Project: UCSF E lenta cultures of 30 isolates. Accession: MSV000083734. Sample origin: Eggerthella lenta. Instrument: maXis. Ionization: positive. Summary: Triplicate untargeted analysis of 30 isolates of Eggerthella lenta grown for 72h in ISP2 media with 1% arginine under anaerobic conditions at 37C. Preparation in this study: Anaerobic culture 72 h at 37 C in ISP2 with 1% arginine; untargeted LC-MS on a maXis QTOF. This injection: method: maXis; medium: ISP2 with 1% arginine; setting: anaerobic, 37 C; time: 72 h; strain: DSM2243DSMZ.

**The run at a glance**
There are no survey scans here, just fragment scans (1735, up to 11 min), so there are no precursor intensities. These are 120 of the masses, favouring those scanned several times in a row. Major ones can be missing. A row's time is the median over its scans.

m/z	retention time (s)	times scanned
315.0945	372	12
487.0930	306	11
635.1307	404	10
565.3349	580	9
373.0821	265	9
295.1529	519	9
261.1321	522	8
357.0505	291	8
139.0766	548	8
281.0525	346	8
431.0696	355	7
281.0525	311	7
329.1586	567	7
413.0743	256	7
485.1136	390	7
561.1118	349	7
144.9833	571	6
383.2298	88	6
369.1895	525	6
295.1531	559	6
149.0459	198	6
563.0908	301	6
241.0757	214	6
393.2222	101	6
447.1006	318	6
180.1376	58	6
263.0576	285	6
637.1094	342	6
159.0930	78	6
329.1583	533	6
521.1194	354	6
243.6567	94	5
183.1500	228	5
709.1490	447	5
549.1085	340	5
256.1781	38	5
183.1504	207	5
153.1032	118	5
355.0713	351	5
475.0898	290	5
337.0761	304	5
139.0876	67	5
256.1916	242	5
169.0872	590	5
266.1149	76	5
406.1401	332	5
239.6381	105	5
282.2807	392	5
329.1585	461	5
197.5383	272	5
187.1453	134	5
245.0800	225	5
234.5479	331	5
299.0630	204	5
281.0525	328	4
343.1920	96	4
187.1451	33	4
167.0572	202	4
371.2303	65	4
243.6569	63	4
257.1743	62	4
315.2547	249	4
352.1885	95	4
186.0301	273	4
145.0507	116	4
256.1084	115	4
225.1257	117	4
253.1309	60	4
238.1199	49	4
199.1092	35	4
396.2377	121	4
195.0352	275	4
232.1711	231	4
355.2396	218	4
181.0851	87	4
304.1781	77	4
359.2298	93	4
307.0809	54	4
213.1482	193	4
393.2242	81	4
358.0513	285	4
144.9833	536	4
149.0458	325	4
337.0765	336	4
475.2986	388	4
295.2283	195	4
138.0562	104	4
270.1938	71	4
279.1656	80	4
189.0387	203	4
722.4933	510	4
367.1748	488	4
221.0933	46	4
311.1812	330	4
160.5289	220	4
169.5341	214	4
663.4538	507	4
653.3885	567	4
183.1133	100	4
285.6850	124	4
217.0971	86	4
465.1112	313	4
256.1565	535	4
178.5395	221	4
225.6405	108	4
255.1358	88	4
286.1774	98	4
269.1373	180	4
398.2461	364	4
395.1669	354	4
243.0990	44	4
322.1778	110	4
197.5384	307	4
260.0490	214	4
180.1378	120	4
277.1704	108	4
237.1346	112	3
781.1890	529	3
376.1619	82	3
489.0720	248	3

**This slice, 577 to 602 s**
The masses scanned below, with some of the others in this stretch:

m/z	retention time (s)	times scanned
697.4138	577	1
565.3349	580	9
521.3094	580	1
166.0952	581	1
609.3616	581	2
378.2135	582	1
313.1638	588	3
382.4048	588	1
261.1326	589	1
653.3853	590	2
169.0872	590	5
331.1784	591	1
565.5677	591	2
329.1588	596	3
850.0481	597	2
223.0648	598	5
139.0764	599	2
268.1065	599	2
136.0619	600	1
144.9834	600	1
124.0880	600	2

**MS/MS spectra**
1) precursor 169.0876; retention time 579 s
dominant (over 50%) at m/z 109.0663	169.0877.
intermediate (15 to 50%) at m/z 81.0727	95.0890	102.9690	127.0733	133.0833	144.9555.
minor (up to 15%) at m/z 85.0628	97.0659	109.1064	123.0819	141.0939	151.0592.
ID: Precursor loses CH2O2 to 123.0819, C2H4O2 to 109.0663. Fragments with one fitting formula: 97.0659 C6H9O+.

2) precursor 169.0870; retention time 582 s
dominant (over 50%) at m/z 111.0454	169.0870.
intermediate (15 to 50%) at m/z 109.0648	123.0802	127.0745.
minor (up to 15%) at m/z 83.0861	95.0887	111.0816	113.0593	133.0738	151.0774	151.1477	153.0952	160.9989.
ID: Ion formula C9H13O3+; adduct and structure open. This scan alone may not settle the call.

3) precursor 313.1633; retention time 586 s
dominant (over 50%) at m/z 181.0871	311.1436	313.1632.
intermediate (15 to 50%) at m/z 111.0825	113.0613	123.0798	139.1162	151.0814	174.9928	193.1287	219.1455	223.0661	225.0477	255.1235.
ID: Tentative composition C16H25O6+. This scan alone may not settle the call. Some main peaks are unassigned, so the spectrum may be mixed.

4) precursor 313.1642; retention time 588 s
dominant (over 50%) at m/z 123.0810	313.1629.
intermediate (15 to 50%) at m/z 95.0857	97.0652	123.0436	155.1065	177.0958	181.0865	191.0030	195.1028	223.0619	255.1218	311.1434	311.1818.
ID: Tentative composition C16H25O6+. This scan alone may not settle the call.

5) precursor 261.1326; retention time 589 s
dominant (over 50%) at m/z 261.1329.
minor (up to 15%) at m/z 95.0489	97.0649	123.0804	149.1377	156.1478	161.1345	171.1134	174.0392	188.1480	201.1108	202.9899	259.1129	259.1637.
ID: Precursor loses C2H4O2 to 201.1108.

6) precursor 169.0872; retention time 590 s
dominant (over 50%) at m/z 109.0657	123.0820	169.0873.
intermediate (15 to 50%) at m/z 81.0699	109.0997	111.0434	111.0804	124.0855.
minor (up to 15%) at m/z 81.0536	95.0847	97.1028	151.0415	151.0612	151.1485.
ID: Ion formula C9H13O3+; adduct and structure open. This scan alone may not settle the call. (p = 0.97).
Chance of each structure for C9H12O3 [M+H]+: 2-acetyl-5-methylcyclohexane-1,3-dione, CC(=O)C1C(=O)CC(C)CC1=O (10%) | 2-methyl-2-(2-oxopropyl)cyclopentane-1,3-dione, CC(=O)CC1(C)C(=O)CCC1=O (7%) | 2-acetyl-2-methylcyclohexane-1,4-dione, CC(=O)C1(C)CC(=O)CCC1=O (6%) | 2-acetyl-4-hydroxy-3,4-dimethylcyclopent-2-en-1-one, CC(=O)C1=C(C)C(C)(O)CC1=O (6%) | none of these (71%)
Assigned peaks: 81.0699 = C6H9+ (loss of C3H4O3) | 95.0847 = C7H11+ (loss of C2H2O3) | 109.0657 = C7H9O+ (loss of C2H4O2) | 111.0434 = C6H7O2+ (loss of C3H6O) | 111.0804 = C7H11O+ (loss of C2H2O2) | 169.0873 = C9H13O3+ (precursor)

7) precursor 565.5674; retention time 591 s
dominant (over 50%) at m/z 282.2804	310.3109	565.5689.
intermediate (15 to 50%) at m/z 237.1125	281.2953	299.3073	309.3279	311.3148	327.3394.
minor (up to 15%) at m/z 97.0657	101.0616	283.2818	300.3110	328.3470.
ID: [M+H]+ of C36H72N2O2; probably N-[2-(hexadecanoylamino)ethyl]octadecanamide, CCCCCCCCCCCCCCCCCC(=O)NCCNC(=O)CCCCCCCCCCCCCCC or a near isomer. (p = 0.71).
Assigned peaks: 97.0657 = C6H9O+ | 281.2953 = C18H37N2+ | 282.2804 = C18H36NO+ | 299.3073 = C18H39N2O+ | 309.3279 = C20H41N2+ | 310.3109 = C20H40NO+ | 327.3394 = C20H43N2O+ | 565.5689 = C36H73N2O2+ (precursor)

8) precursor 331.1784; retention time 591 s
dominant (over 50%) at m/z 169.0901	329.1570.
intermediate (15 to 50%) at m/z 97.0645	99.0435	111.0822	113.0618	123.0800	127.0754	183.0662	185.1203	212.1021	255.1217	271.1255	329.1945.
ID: Precursor loses C6H10O4 to 185.1203.

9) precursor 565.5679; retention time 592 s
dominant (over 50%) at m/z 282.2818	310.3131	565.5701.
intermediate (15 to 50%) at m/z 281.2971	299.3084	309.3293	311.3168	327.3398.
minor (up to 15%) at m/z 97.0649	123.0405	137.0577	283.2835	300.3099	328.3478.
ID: Tentative composition C36H73N2O2+. This scan alone may not settle the call.

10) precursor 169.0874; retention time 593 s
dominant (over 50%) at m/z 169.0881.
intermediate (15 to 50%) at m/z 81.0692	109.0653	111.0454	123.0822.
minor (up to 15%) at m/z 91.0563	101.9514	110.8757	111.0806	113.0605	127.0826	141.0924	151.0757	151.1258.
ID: Precursor loses H2O to 151.0757, CO to 141.0924, CH2O2 to 123.0822, C2H4O2 to 109.0653. Fragments with one fitting formula: 113.0605 C6H9O2+, 109.0653 C7H9O+.

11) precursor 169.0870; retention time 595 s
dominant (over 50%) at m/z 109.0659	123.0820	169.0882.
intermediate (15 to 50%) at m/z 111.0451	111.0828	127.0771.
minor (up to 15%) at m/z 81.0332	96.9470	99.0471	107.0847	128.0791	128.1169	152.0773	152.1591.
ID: Precursor loses C2H2O to 127.0771, CH2O2 to 123.0820, C2H4O2 to 109.0659. Fragments with one fitting formula: 111.0451 C6H7O2+, 109.0659 C7H9O+.

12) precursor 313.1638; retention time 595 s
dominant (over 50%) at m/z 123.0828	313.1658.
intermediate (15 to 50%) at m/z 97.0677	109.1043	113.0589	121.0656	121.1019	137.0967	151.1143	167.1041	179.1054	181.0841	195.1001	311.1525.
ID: Tentative composition C16H25O6+. This scan alone may not settle the call. Some main peaks are unassigned, so the spectrum may be mixed.

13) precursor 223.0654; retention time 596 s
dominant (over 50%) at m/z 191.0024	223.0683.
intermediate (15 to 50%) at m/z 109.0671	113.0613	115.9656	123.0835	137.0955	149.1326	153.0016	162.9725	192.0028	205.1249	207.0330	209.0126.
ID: No annotation.

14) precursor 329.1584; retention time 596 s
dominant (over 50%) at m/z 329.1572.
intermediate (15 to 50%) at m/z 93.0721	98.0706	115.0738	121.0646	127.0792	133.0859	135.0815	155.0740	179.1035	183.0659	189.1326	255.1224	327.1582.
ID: Tentative composition C14H26NaO7+. This ion alone may not settle the call.

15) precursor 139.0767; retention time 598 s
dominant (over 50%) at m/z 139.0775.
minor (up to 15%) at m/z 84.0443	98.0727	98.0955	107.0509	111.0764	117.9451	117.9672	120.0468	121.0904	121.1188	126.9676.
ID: Precursor loses CH4O to 107.0509.

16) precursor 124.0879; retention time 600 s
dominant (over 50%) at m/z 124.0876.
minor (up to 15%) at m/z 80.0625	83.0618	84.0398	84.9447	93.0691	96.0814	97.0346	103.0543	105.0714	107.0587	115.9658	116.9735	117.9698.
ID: Ion formula C6H10N3+; adduct and structure open. This scan alone may not settle the call.

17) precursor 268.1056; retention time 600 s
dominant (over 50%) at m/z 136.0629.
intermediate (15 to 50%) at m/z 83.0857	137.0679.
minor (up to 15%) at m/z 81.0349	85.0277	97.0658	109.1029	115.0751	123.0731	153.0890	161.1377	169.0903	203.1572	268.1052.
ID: Tentatively Adenosine, Nc1ncnc2c1ncn2C1OC(CO)C(O)C1O or a related isomer (C10H13N5O4, [M+H]+). (p = 0.62). Class: Purine nucleosides.
Chance of each structure for C10H13N5O4 [M+H]+: Adenosine, Nc1ncnc2c1ncn2C1OC(CO)C(O)C1O (25%) | none of these (75%)
Assigned peaks: 83.0857 = C6H11+ | 85.0277 = C4H5O2+ | 97.0658 = C6H9O+ | 115.0751 = C6H11O2+ | 136.0629 = C5H6N5+ | 153.0890 = C7H11N3O+• | 268.1052 = C10H14N5O4+ (precursor)

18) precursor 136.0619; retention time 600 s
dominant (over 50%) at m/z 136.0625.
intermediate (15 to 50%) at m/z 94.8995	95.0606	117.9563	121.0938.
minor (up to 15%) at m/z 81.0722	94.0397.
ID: Tentative composition C5H6N5+.

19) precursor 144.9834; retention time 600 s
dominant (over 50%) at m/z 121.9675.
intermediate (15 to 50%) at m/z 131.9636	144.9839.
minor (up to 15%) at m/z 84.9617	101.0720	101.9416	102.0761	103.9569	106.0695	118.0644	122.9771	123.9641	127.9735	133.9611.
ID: Likely inorganic or metal-containing ion. (p = 0.80)

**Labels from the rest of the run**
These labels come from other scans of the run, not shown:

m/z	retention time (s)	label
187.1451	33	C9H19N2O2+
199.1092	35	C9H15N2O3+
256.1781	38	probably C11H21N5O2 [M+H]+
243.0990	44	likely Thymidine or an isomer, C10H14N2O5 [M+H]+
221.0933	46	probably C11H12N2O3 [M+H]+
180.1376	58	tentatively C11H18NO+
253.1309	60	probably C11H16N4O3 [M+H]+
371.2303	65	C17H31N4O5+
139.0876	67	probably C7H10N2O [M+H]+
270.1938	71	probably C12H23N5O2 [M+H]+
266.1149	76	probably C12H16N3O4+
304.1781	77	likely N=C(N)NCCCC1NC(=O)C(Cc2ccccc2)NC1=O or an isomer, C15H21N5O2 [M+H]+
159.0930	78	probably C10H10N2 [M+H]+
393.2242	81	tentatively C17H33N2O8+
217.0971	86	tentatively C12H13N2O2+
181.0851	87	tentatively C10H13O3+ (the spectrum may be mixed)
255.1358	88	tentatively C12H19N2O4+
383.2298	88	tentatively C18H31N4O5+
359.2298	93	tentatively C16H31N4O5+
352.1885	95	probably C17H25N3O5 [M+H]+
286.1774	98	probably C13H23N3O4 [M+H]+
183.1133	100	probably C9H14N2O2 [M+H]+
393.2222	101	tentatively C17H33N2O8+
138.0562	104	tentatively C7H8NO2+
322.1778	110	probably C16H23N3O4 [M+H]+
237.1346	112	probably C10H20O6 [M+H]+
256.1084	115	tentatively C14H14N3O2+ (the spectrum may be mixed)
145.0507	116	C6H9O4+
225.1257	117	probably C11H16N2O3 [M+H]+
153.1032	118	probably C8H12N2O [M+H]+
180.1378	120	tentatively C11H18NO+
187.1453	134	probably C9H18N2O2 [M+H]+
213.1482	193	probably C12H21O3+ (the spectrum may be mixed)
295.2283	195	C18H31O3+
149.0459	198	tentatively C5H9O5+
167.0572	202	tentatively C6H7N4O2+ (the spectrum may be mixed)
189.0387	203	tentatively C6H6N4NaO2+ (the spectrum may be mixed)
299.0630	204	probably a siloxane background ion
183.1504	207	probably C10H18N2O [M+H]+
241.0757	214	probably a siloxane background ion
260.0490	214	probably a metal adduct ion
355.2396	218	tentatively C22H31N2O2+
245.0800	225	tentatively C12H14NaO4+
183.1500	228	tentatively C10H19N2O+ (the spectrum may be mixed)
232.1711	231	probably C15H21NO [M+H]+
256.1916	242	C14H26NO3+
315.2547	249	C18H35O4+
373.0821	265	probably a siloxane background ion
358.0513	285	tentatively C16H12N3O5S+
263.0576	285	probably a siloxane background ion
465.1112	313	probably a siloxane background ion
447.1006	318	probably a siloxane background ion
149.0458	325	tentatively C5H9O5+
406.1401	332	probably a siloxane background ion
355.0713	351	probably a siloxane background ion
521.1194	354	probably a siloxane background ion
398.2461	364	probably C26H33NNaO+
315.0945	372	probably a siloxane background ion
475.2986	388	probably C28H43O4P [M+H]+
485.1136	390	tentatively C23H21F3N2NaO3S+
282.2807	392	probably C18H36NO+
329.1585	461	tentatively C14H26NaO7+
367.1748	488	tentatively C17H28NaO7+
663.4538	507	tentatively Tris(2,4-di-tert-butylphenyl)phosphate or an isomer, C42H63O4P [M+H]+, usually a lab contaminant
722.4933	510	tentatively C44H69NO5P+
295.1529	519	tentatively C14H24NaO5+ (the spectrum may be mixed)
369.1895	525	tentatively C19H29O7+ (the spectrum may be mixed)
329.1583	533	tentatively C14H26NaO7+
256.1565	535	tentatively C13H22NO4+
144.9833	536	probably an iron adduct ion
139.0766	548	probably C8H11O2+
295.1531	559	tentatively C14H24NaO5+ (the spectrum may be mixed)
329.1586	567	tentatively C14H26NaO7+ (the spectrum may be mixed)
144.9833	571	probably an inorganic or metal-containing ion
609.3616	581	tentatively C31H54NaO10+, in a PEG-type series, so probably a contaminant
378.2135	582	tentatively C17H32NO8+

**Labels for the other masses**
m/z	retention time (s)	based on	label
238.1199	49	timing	probably [M+NH4]+ of the molecule that gives 221.0933 (C11H12N2O3)
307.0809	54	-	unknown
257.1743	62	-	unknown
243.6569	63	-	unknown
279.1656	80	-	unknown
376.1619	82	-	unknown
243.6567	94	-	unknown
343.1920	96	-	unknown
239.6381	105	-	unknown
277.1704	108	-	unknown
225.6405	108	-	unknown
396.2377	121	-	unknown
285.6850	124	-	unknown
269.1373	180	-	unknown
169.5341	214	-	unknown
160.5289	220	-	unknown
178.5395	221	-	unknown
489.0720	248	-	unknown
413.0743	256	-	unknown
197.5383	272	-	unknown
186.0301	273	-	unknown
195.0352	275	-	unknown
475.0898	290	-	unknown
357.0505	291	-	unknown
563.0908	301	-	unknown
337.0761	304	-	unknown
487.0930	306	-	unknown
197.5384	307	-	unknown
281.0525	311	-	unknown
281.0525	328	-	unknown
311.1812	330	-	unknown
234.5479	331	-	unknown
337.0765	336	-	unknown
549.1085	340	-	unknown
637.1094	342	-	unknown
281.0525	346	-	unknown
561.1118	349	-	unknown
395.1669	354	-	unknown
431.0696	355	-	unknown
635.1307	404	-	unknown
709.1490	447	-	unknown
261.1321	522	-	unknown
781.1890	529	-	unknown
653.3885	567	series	likely an ethoxylated polymer, in a series 44.026 Da apart in neutral mass
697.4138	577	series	likely an ethoxylated polymer, in a series 44.026 Da apart in neutral mass
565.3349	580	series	likely an ethoxylated polymer, in a series 44.026 Da apart in neutral mass
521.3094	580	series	likely an ethoxylated polymer, in a series 44.026 Da apart in neutral mass
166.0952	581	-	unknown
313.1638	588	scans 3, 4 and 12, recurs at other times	tentatively C16H25O6+ (the spectrum may be mixed) (perhaps background, or a peak's tail)
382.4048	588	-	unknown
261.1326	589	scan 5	unknown
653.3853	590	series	likely an ethoxylated polymer, in a series 44.026 Da apart in neutral mass
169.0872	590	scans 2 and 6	probably C9H13O3+
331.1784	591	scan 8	unknown
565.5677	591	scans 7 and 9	likely N-[2-(hexadecanoylamino)ethyl]octadecanamide or an isomer, C36H72N2O2 [M+H]+, usually a lab contaminant
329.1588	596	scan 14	tentatively C14H26NaO7+
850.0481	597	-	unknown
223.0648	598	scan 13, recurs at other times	unknown (perhaps background, or a peak's tail)
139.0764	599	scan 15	unknown
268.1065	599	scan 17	tentatively Adenosine or an isomer, C10H13N5O4 [M+H]+
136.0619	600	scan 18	tentatively C5H6N5+
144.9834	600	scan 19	probably an inorganic or metal-containing ion
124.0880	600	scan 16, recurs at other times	probably C6H10N3+ (perhaps background, or a peak's tail)

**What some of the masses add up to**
- At 46 s, 2 masses probably come from one molecule, C11H12N2O3: 221.0933 [M+H]+ and 238.1199 [M+NH4]+.